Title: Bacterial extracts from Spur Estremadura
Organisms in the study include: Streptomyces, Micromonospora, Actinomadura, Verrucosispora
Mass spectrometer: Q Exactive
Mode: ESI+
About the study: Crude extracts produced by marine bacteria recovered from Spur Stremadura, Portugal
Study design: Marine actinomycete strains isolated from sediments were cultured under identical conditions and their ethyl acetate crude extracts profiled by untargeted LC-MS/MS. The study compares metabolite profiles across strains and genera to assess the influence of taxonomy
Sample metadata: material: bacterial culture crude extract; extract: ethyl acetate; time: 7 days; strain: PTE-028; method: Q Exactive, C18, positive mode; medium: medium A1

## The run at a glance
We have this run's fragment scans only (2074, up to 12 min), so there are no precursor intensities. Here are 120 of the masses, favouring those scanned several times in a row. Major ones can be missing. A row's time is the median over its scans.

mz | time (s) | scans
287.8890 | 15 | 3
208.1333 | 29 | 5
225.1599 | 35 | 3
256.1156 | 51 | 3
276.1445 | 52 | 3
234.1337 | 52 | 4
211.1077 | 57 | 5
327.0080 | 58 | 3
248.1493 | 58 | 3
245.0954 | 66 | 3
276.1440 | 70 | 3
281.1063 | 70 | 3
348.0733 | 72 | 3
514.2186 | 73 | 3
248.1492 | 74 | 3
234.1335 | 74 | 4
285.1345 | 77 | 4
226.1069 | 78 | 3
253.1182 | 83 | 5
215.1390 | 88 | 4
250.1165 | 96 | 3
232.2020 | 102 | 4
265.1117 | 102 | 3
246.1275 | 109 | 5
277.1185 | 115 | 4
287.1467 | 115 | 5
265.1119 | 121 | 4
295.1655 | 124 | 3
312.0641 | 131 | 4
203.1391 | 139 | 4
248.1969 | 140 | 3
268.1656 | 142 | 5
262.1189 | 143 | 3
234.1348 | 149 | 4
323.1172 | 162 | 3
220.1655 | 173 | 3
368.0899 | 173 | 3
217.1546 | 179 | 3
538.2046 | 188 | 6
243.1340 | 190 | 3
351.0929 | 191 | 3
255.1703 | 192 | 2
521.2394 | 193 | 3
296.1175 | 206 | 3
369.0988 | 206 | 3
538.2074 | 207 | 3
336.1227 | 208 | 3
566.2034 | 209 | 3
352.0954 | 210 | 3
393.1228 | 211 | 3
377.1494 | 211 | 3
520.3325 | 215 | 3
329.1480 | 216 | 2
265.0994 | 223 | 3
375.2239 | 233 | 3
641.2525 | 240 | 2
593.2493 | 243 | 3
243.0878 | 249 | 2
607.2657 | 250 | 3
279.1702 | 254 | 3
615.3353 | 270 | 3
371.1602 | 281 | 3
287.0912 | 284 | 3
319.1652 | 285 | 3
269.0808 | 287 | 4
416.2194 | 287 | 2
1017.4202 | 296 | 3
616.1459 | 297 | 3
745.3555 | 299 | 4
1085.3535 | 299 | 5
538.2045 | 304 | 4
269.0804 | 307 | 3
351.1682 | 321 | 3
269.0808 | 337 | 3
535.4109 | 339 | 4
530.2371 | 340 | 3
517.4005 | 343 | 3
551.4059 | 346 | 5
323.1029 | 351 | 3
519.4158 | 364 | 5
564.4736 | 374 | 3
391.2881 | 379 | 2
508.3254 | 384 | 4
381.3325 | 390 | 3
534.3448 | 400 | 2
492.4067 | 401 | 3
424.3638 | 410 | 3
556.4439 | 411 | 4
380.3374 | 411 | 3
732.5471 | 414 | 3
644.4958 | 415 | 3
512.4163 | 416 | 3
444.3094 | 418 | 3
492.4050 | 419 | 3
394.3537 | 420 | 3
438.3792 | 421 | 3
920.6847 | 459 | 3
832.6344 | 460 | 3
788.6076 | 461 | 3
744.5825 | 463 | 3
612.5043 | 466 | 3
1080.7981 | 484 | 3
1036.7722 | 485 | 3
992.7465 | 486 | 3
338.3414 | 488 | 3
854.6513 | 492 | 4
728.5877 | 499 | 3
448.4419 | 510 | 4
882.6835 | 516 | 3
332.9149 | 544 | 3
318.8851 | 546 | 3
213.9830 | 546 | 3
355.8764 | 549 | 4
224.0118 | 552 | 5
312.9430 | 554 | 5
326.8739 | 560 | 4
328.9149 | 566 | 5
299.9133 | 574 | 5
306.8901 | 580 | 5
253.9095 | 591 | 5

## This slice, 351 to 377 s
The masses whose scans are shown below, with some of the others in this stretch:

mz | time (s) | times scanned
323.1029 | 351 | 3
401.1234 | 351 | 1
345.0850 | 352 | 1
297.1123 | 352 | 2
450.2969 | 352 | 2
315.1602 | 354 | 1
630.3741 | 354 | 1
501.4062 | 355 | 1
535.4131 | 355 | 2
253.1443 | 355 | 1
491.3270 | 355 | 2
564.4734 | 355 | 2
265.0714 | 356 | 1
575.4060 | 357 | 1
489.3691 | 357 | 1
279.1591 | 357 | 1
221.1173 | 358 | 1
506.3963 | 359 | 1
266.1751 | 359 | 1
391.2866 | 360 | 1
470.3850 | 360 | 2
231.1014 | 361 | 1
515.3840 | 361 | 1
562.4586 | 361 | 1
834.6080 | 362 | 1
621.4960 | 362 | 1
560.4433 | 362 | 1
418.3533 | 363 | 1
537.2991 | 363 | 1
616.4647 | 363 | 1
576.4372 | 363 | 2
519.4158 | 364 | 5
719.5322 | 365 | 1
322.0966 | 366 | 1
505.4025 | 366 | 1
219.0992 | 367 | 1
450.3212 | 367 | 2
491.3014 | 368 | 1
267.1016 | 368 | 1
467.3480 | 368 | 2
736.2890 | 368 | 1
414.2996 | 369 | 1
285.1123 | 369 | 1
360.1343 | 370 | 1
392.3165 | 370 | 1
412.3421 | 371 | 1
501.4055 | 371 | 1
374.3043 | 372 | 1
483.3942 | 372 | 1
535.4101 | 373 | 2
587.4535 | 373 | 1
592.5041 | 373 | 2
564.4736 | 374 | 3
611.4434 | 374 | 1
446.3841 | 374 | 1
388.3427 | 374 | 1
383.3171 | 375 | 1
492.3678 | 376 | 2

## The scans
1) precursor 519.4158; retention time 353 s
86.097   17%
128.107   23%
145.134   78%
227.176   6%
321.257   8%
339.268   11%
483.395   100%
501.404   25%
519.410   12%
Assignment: Level 3: related to the [M+H]+ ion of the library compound, CC(CCC(=O)N1CCNCC1)C1CCC2C3CCC4CC(O)CCC4(C)C3CC(O)C12C, with +C3H6O (+58.0419 Da). Likely C31H54N2O4, observed as [M+H]+. Treat the relationship as a lead only.
Peak formulas, by exact mass: 519.410: precursor; 501.404: C31H53N2O3+ (loss of H2O); 483.395: C31H51N2O2+ (loss of 2 H2O); 227.176: C12H23N2O2+; 145.134: C7H17N2O+

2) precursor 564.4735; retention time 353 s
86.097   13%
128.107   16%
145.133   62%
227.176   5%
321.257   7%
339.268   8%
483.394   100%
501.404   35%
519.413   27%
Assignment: Ion formula C33H62N3O4+; adduct and structure open. (p = 0.91).
Peak formulas, by exact mass: 519.413: C31H55N2O4+ (loss of C2H7N); 501.404: C31H53N2O3+; 483.394: C31H51N2O2+; 227.176: C12H23N2O2+; 145.133: C7H17N2O+; 128.107: C7H14NO+; 86.097: C5H12N+

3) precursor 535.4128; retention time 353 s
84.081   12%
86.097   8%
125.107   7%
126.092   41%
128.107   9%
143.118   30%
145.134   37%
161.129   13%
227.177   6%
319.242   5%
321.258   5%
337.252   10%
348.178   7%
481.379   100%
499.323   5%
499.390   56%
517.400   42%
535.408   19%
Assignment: Ion C31H55N2O5+, likely [M+H]+ of C31H54N2O5; structure open. (p = 0.80). Class: Steroids and steroid derivatives.
Chance of each structure for C31H54N2O5 [M+H]+: N-acetyl-cadaverine-CA, CC(=O)NCCCCCNC(=O)CCC(C)C1CCC2C3C(O)CC4CC(O)CCC4(C)C3CC(O)C12C (in silico): 10%; other: 90%
Peak formulas, by exact mass: 535.408: precursor; 517.400: C31H53N2O4+ (loss of H2O); 499.390: C31H51N2O3+ (loss of 2 H2O); 481.379: C31H49N2O2+ (loss of 3 H2O); 227.177: C12H23N2O2+; 161.129: C7H17N2O2+; 145.134: C7H17N2O+; 143.118: C7H15N2O+; 128.107: C7H14NO+; 126.092: C7H12NO+; 125.107: C7H13N2+; 86.097: C5H12N+; 84.081: C5H10N+

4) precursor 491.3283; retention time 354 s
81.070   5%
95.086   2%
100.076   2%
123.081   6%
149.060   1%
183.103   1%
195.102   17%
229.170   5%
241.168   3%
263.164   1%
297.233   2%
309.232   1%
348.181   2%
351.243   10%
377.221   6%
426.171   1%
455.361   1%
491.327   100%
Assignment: Ranked ion formulas (unconfirmed): C31H43N2O3+ 0.09. Low-mass fragments fit 123.081 C8H11O+, 100.076 C5H10NO+, 95.086 C7H11+, 81.070 C6H9+.

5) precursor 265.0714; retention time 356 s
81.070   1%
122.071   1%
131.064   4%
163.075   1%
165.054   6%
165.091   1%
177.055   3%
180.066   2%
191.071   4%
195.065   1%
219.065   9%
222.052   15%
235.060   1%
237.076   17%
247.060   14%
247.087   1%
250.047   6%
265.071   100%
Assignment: Ion C13H13O6+, likely [M+H]+ of C13H12O6; structure open. (p = 0.95).
Peak formulas, by exact mass: 265.071: precursor; 250.047: C12H10O6+•; 247.060: C13H11O5+ (loss of H2O); 237.076: C12H13O5+ (loss of CO); 235.060: C12H11O5+ (loss of CH2O); 222.052: C11H10O5+•; 219.065: C12H11O4+ (loss of CH2O2); 195.065: C10H11O4+ (loss of C3H2O2); 191.071: C11H11O3+ (loss of C2H2O3); 177.055: C10H9O3+ (loss of C3H4O3); 165.091: C10H13O2+ (loss of C3O4); 165.054: C9H9O3+; 163.075: C10H11O2+; 81.070: C6H9+

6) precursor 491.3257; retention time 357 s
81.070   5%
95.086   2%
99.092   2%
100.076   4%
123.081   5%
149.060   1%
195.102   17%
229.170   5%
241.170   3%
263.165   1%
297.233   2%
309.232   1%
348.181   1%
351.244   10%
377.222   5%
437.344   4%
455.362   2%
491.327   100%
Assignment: Low-mass fragments fit 123.081 C8H11O+, 100.076 C5H10NO+, 99.092 C5H11N2+, 95.086 C7H11+, 81.070 C6H9+.

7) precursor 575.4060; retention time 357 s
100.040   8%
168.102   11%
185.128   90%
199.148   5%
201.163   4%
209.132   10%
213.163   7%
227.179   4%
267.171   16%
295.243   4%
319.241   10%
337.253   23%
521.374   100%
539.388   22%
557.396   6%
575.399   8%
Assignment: Tentative composition C33H55N2O6+. (p = 0.76).
Peak formulas, by exact mass: 575.399: precursor; 557.396: C33H53N2O5+ (loss of H2O); 539.388: C33H51N2O4+ (loss of 2 H2O); 521.374: C33H49N2O3+ (loss of 3 H2O); 337.253: C24H33O+; 295.243: C22H31+; 267.171: C14H23N2O3+; 227.179: C17H23+; 213.163: C16H21+; 209.132: C16H17+; 201.163: C15H21+; 199.148: C15H19+; 185.128: C9H17N2O2+; 168.102: C9H14NO2+; 100.040: C4H6NO2+

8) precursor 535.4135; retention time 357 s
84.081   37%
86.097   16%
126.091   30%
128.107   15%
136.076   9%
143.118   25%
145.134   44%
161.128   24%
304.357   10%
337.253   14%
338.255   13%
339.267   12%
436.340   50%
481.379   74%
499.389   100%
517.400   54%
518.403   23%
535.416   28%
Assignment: Ranked ion formulas (unconfirmed): C31H55N2O5+ 0.34. Low-mass fragments fit 136.076 C8H10NO+, 128.107 C7H14NO+, 86.097 C5H12N+, 84.081 C5H10N+.

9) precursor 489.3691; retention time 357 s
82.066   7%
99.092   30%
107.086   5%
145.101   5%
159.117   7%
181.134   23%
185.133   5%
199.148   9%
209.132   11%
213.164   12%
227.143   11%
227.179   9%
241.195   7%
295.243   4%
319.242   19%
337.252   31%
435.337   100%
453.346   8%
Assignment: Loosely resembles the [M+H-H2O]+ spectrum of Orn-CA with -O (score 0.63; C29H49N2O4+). Precursor loses 3 H2O to 435.337. Low-mass fragments fit 159.117 C12H15+, 145.101 C11H13+, 99.092 C5H11N2+, 82.066 C5H8N+.

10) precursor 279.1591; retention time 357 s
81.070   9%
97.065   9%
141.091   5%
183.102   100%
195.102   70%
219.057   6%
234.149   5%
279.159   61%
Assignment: Ion C16H23O4+, likely [M+H]+ of C16H22O4; structure open. (p = 0.79).
Peak formulas, by exact mass: 279.159: precursor; 195.102: C11H15O3+ (loss of C5H8O); 183.102: C10H15O3+ (loss of C6H8O); 141.091: C8H13O2+; 97.065: C6H9O+; 81.070: C6H9+

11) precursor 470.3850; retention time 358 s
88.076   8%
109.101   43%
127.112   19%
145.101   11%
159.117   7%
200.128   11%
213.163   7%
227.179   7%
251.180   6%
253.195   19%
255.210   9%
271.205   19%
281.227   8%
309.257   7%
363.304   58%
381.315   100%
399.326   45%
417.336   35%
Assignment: Ion C27H52NO5+, likely [M+NH4]+ of C27H48O5; structure open. (p = 0.95). Class: Steroids and steroid derivatives.
Chance of each structure for C27H48O5 [M+NH4]+: 5beta-Bufol, CC(CCCC(C)(O)CO)C1CCC2C3C(O)CC4CC(O)CCC4(C)C3CC(O)C12C: 14%; 5b-Cholestane-3a,7a,12a,24,25-pentol, CC(CCC(O)C(C)(C)O)C1CCC2C3C(O)CC4CC(O)CCC4(C)C3CC(O)C12C: 8%; 5b-Cholestane-3a,7a,12a,23R,25-pentol, CC(CC(O)CC(C)(C)O)C1CCC2C3C(O)CC4CC(O)CCC4(C)C3CC(O)C12C: 5%; 5beta-cholestane-3alpha,7alpha,12alpha,24,26-pentol, CC(CO)C(O)CCC(C)C1CCC2C3C(O)CC4CC(O)CCC4(C)C3CC(O)C12C: 4%; other: 69%
Peak formulas, by exact mass: 417.336: C27H45O3+ (loss of 2 H2O + NH3); 399.326: C27H43O2+; 381.315: C27H41O+; 255.210: C19H27+; 253.195: C19H25+; 251.180: C19H23+; 227.179: C17H23+; 213.163: C16H21+; 200.128: C10H18NO3+; 159.117: C12H15+; 145.101: C11H13+; 127.112: C8H15O+; 109.101: C8H13+

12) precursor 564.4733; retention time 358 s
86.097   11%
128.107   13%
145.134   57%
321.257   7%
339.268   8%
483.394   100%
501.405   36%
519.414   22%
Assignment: Ion formula C33H62N3O4+; adduct and structure open. (p = 0.91).
Peak formulas, by exact mass: 519.414: C31H55N2O4+ (loss of C2H7N); 501.405: C31H53N2O3+; 483.394: C31H51N2O2+; 145.134: C7H17N2O+; 128.107: C7H14NO+; 86.097: C5H12N+

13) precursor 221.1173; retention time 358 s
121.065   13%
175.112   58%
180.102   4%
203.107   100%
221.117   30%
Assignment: Ion formula C13H17O3+; adduct and structure open. (p = 0.99).
Peak formulas, by exact mass: 221.117: precursor; 203.107: C13H15O2+ (loss of H2O); 175.112: C12H15O+ (loss of CH2O2); 121.065: C8H9O+

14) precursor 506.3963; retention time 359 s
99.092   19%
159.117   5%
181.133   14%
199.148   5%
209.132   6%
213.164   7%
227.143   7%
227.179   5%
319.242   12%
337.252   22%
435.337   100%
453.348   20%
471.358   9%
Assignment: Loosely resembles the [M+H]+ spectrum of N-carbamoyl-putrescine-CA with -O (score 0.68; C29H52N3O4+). Low-mass fragments fit 159.117 C12H15+, 99.092 C5H11N2+.

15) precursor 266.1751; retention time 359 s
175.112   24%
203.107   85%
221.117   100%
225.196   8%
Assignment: Ion formula C15H24NO3+; adduct and structure open. (p = 0.99).
Peak formulas, by exact mass: 221.117: C13H17O3+ (loss of C2H7N); 203.107: C13H15O2+; 175.112: C12H15O+ (loss of C3H9NO2)

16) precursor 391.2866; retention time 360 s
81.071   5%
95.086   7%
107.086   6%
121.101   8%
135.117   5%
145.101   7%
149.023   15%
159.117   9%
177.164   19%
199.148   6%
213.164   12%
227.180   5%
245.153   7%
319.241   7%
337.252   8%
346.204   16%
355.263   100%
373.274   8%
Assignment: Ion formula C24H39O4+; adduct and structure open. (p = 1.00). Class: Steroids and steroid derivatives.
Peak formulas, by exact mass: 373.274: C24H37O3+ (loss of H2O); 355.263: C24H35O2+ (loss of 2 H2O); 337.252: C24H33O+ (loss of 3 H2O); 319.241: C24H31+; 245.153: C16H21O2+; 227.180: C17H23+; 213.164: C16H21+; 199.148: C15H19+; 177.164: C13H21+; 159.117: C12H15+; 149.023: C8H5O3+; 145.101: C11H13+; 135.117: C10H15+; 121.101: C9H13+; 107.086: C8H11+; 95.086: C7H11+; 81.071: C6H9+

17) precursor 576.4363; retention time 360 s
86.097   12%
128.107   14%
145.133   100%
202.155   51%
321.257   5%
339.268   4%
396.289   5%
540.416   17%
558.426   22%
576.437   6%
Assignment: Ion C33H58N3O5+, likely [M+H]+ of C33H57N3O5; structure open. (p = 0.97). Class: Steroids and steroid derivatives.
Peak formulas, by exact mass: 576.437: precursor; 558.426: C33H56N3O4+ (loss of H2O); 540.416: C33H54N3O3+ (loss of 2 H2O); 339.268: C24H35O+; 202.155: C9H20N3O2+; 145.133: C7H17N2O+; 128.107: C7H14NO+; 86.097: C5H12N+

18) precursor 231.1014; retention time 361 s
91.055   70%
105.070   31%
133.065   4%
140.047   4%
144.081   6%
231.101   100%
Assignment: Ion formula C14H15O3+; adduct and structure open. (p = 0.92).
Peak formulas, by exact mass: 231.101: precursor; 133.065: C9H9O+ (loss of C5H6O2); 105.070: C8H9+; 91.055: C7H7+

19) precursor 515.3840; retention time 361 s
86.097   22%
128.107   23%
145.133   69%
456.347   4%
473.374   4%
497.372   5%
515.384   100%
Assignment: Ranked ion formulas (unconfirmed): C31H51N2O4+ 0.80. If C31H51N2O4+: peaks explained: 497.372 C31H49N2O3+, 473.374 C29H49N2O3+, 456.347 C29H46NO3+, 145.133 C7H17N2O+, 128.107 C7H14NO+, 86.097 C5H12N+.

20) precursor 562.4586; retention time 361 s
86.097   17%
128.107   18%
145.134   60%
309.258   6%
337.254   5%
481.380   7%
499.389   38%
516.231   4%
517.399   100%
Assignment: Ranked ion formulas (unconfirmed): C33H60N3O4+ 0.36. Precursor loses C2H7N to 517.399. Low-mass fragments fit 86.097 C5H12N+.

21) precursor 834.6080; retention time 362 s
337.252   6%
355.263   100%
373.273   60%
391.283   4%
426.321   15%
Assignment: Ion formula C48H84NO10+; adduct and structure open. (p = 0.95).
Peak formulas, by exact mass: 426.321: C24H44NO5+; 391.283: C24H39O4+; 373.273: C24H37O3+; 355.263: C24H35O2+; 337.252: C24H33O+

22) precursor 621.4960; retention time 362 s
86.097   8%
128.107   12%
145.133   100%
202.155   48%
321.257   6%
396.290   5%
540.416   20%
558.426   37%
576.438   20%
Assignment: Precursor loses C2H7N to 576.438. Low-mass fragments fit 86.097 C5H12N+.

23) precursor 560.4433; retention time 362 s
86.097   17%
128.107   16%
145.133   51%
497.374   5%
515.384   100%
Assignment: Tentative composition C33H58N3O4+. This ion alone may not settle the call. (p = 0.83).
Peak formulas, by exact mass: 515.384: C31H51N2O4+ (loss of C2H7N); 497.374: C31H49N2O3+; 145.133: C7H17N2O+; 128.107: C7H14NO+; 86.097: C5H12N+

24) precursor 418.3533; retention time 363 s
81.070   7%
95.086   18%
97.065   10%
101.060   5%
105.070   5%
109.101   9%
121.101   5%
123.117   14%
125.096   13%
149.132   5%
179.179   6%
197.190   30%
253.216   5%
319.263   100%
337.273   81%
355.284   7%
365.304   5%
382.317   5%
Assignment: Ranked ion formulas (unconfirmed): C23H48NO5+ 0.77. If C23H48NO5+: peaks explained: 365.304 C23H41O3+, 355.284 C21H39O4+, 337.273 C21H37O3+, 319.263 C21H35O2+, 197.190 C13H25O+, 179.179 C13H23+, 149.132 C11H17+, 125.096 C8H13O+, 123.117 C9H15+, 121.101 C9H13+, 109.101 C8H13+, 105.070 C8H9+, 101.060 C5H9O2+, 97.065 C6H9O+, 95.086 C7H11+, 81.070 C6H9+.

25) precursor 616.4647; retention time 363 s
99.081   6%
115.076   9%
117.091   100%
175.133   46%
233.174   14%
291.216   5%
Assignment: [M+NH4]+ of C30H62O11: PPG (10), CC(O)COC(C)COC(C)COC(C)COC(C)COC(C)COC(C)COC(C)COC(C)COC(C)CO, or an isomer much like it. (p = 0.94). Class: Organooxygen compounds.
Chance of each structure for C30H62O11 [M+NH4]+: PPG (10), CC(O)COC(C)COC(C)COC(C)COC(C)COC(C)COC(C)COC(C)COC(C)COC(C)CO: 48%; CC(O)COC(C)COC(C)COC(C)COC(C)COCC(C)OCC(C)OCC(C)OCC(C)OCC(C)O: 10%; other: 42%
Peak formulas, by exact mass: 291.216: C15H31O5+; 233.174: C12H25O4+; 175.133: C9H19O3+; 117.091: C6H13O2+; 115.076: C6H11O2+; 99.081: C6H11O+

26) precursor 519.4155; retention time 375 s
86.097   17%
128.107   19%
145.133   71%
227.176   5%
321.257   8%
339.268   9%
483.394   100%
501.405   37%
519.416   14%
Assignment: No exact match. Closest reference: a known compound, CC(CCC(=O)N1CCNCC1)C1CCC2C3CCC4CC(O)CCC4(C)C3CC(O)C12C ([M+H]+ 461.3738), shifted by +58.0419 (+C3H6O). So [M+H]+ of C31H54N2O4. The formula is firmer than the structure.
Peak formulas, by exact mass: 519.416: precursor; 501.405: C31H53N2O3+ (loss of H2O); 483.394: C31H51N2O2+ (loss of 2 H2O); 227.176: C12H23N2O2+; 145.133: C7H17N2O+

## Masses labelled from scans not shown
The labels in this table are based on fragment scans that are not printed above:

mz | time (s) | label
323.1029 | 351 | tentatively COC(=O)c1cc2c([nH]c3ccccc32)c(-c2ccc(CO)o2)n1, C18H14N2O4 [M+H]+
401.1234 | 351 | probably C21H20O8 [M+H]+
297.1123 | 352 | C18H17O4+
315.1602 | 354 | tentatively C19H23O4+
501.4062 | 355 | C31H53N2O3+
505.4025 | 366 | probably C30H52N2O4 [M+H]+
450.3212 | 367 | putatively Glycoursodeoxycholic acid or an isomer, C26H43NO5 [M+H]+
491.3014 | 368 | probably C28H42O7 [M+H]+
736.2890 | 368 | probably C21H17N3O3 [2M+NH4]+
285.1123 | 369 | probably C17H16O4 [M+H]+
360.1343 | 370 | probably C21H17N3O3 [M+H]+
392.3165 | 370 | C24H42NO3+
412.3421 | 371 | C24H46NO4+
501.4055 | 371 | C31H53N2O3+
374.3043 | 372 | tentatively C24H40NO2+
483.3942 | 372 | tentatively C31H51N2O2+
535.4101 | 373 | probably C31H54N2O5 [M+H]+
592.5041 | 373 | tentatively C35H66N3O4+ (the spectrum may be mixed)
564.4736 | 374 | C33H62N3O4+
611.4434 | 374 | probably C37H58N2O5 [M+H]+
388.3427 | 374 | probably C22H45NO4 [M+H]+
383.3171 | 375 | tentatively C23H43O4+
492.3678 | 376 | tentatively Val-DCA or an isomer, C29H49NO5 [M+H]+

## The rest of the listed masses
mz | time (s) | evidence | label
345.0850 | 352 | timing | probably [M+Na]+ of the molecule that gives 323.1029 (C18H14N2O4)
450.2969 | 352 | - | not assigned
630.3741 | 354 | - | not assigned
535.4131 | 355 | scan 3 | probably C31H54N2O5 [M+H]+
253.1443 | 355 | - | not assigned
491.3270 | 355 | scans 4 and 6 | not assigned
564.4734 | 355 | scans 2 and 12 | C33H62N3O4+
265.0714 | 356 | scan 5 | probably C13H12O6 [M+H]+
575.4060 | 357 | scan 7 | tentatively C33H55N2O6+
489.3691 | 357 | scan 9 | not assigned
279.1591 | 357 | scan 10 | probably C16H22O4 [M+H]+
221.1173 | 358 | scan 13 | C13H17O3+
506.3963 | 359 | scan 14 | not assigned
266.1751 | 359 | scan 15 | C15H24NO3+
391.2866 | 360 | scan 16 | C24H39O4+
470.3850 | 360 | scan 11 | probably C27H48O5 [M+NH4]+
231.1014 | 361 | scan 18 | C14H15O3+
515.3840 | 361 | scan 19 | not assigned
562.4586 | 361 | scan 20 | not assigned
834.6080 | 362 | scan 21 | C48H84NO10+
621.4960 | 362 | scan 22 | not assigned
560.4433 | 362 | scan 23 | tentatively C33H58N3O4+
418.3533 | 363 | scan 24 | not assigned
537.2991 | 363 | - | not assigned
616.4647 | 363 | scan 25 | PPG (10) or an isomer, C30H62O11 [M+NH4]+, usually a lab contaminant
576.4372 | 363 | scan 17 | probably C33H57N3O5 [M+H]+
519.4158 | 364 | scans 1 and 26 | probably C31H54N2O4 [M+H]+
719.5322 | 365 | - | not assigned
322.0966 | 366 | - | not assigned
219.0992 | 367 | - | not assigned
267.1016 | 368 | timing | probably [M+H-H2O]+ of the molecule that gives 285.1123 (C17H16O4)
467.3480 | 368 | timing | probably [M+NH4]+ of the molecule that gives 450.3212 (putatively Glycoursodeoxycholic acid or an isomer)
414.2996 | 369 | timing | probably [M+H-2H2O]+ of the molecule that gives 450.3212 (putatively Glycoursodeoxycholic acid or an isomer)
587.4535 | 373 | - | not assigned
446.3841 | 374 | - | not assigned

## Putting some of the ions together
- At 351 s, 2 masses probably come from one molecule, tentatively COC(=O)c1cc2c([nH]c3ccccc32)c(-c2ccc(CO)o2)n1 (C18H14N2O4): 323.1029 [M+H]+ and 345.0850 [M+Na]+.
- At 367 s, 3 masses probably come from one molecule, putatively Glycoursodeoxycholic acid or an isomer (C26H43NO5): 450.3212 [M+H]+, 467.3480 [M+NH4]+ and 414.2996 [M+H-2H2O]+.
- At 369 s, 2 masses probably come from one molecule, C17H16O4: 285.1123 [M+H]+ and 267.1016 [M+H-H2O]+.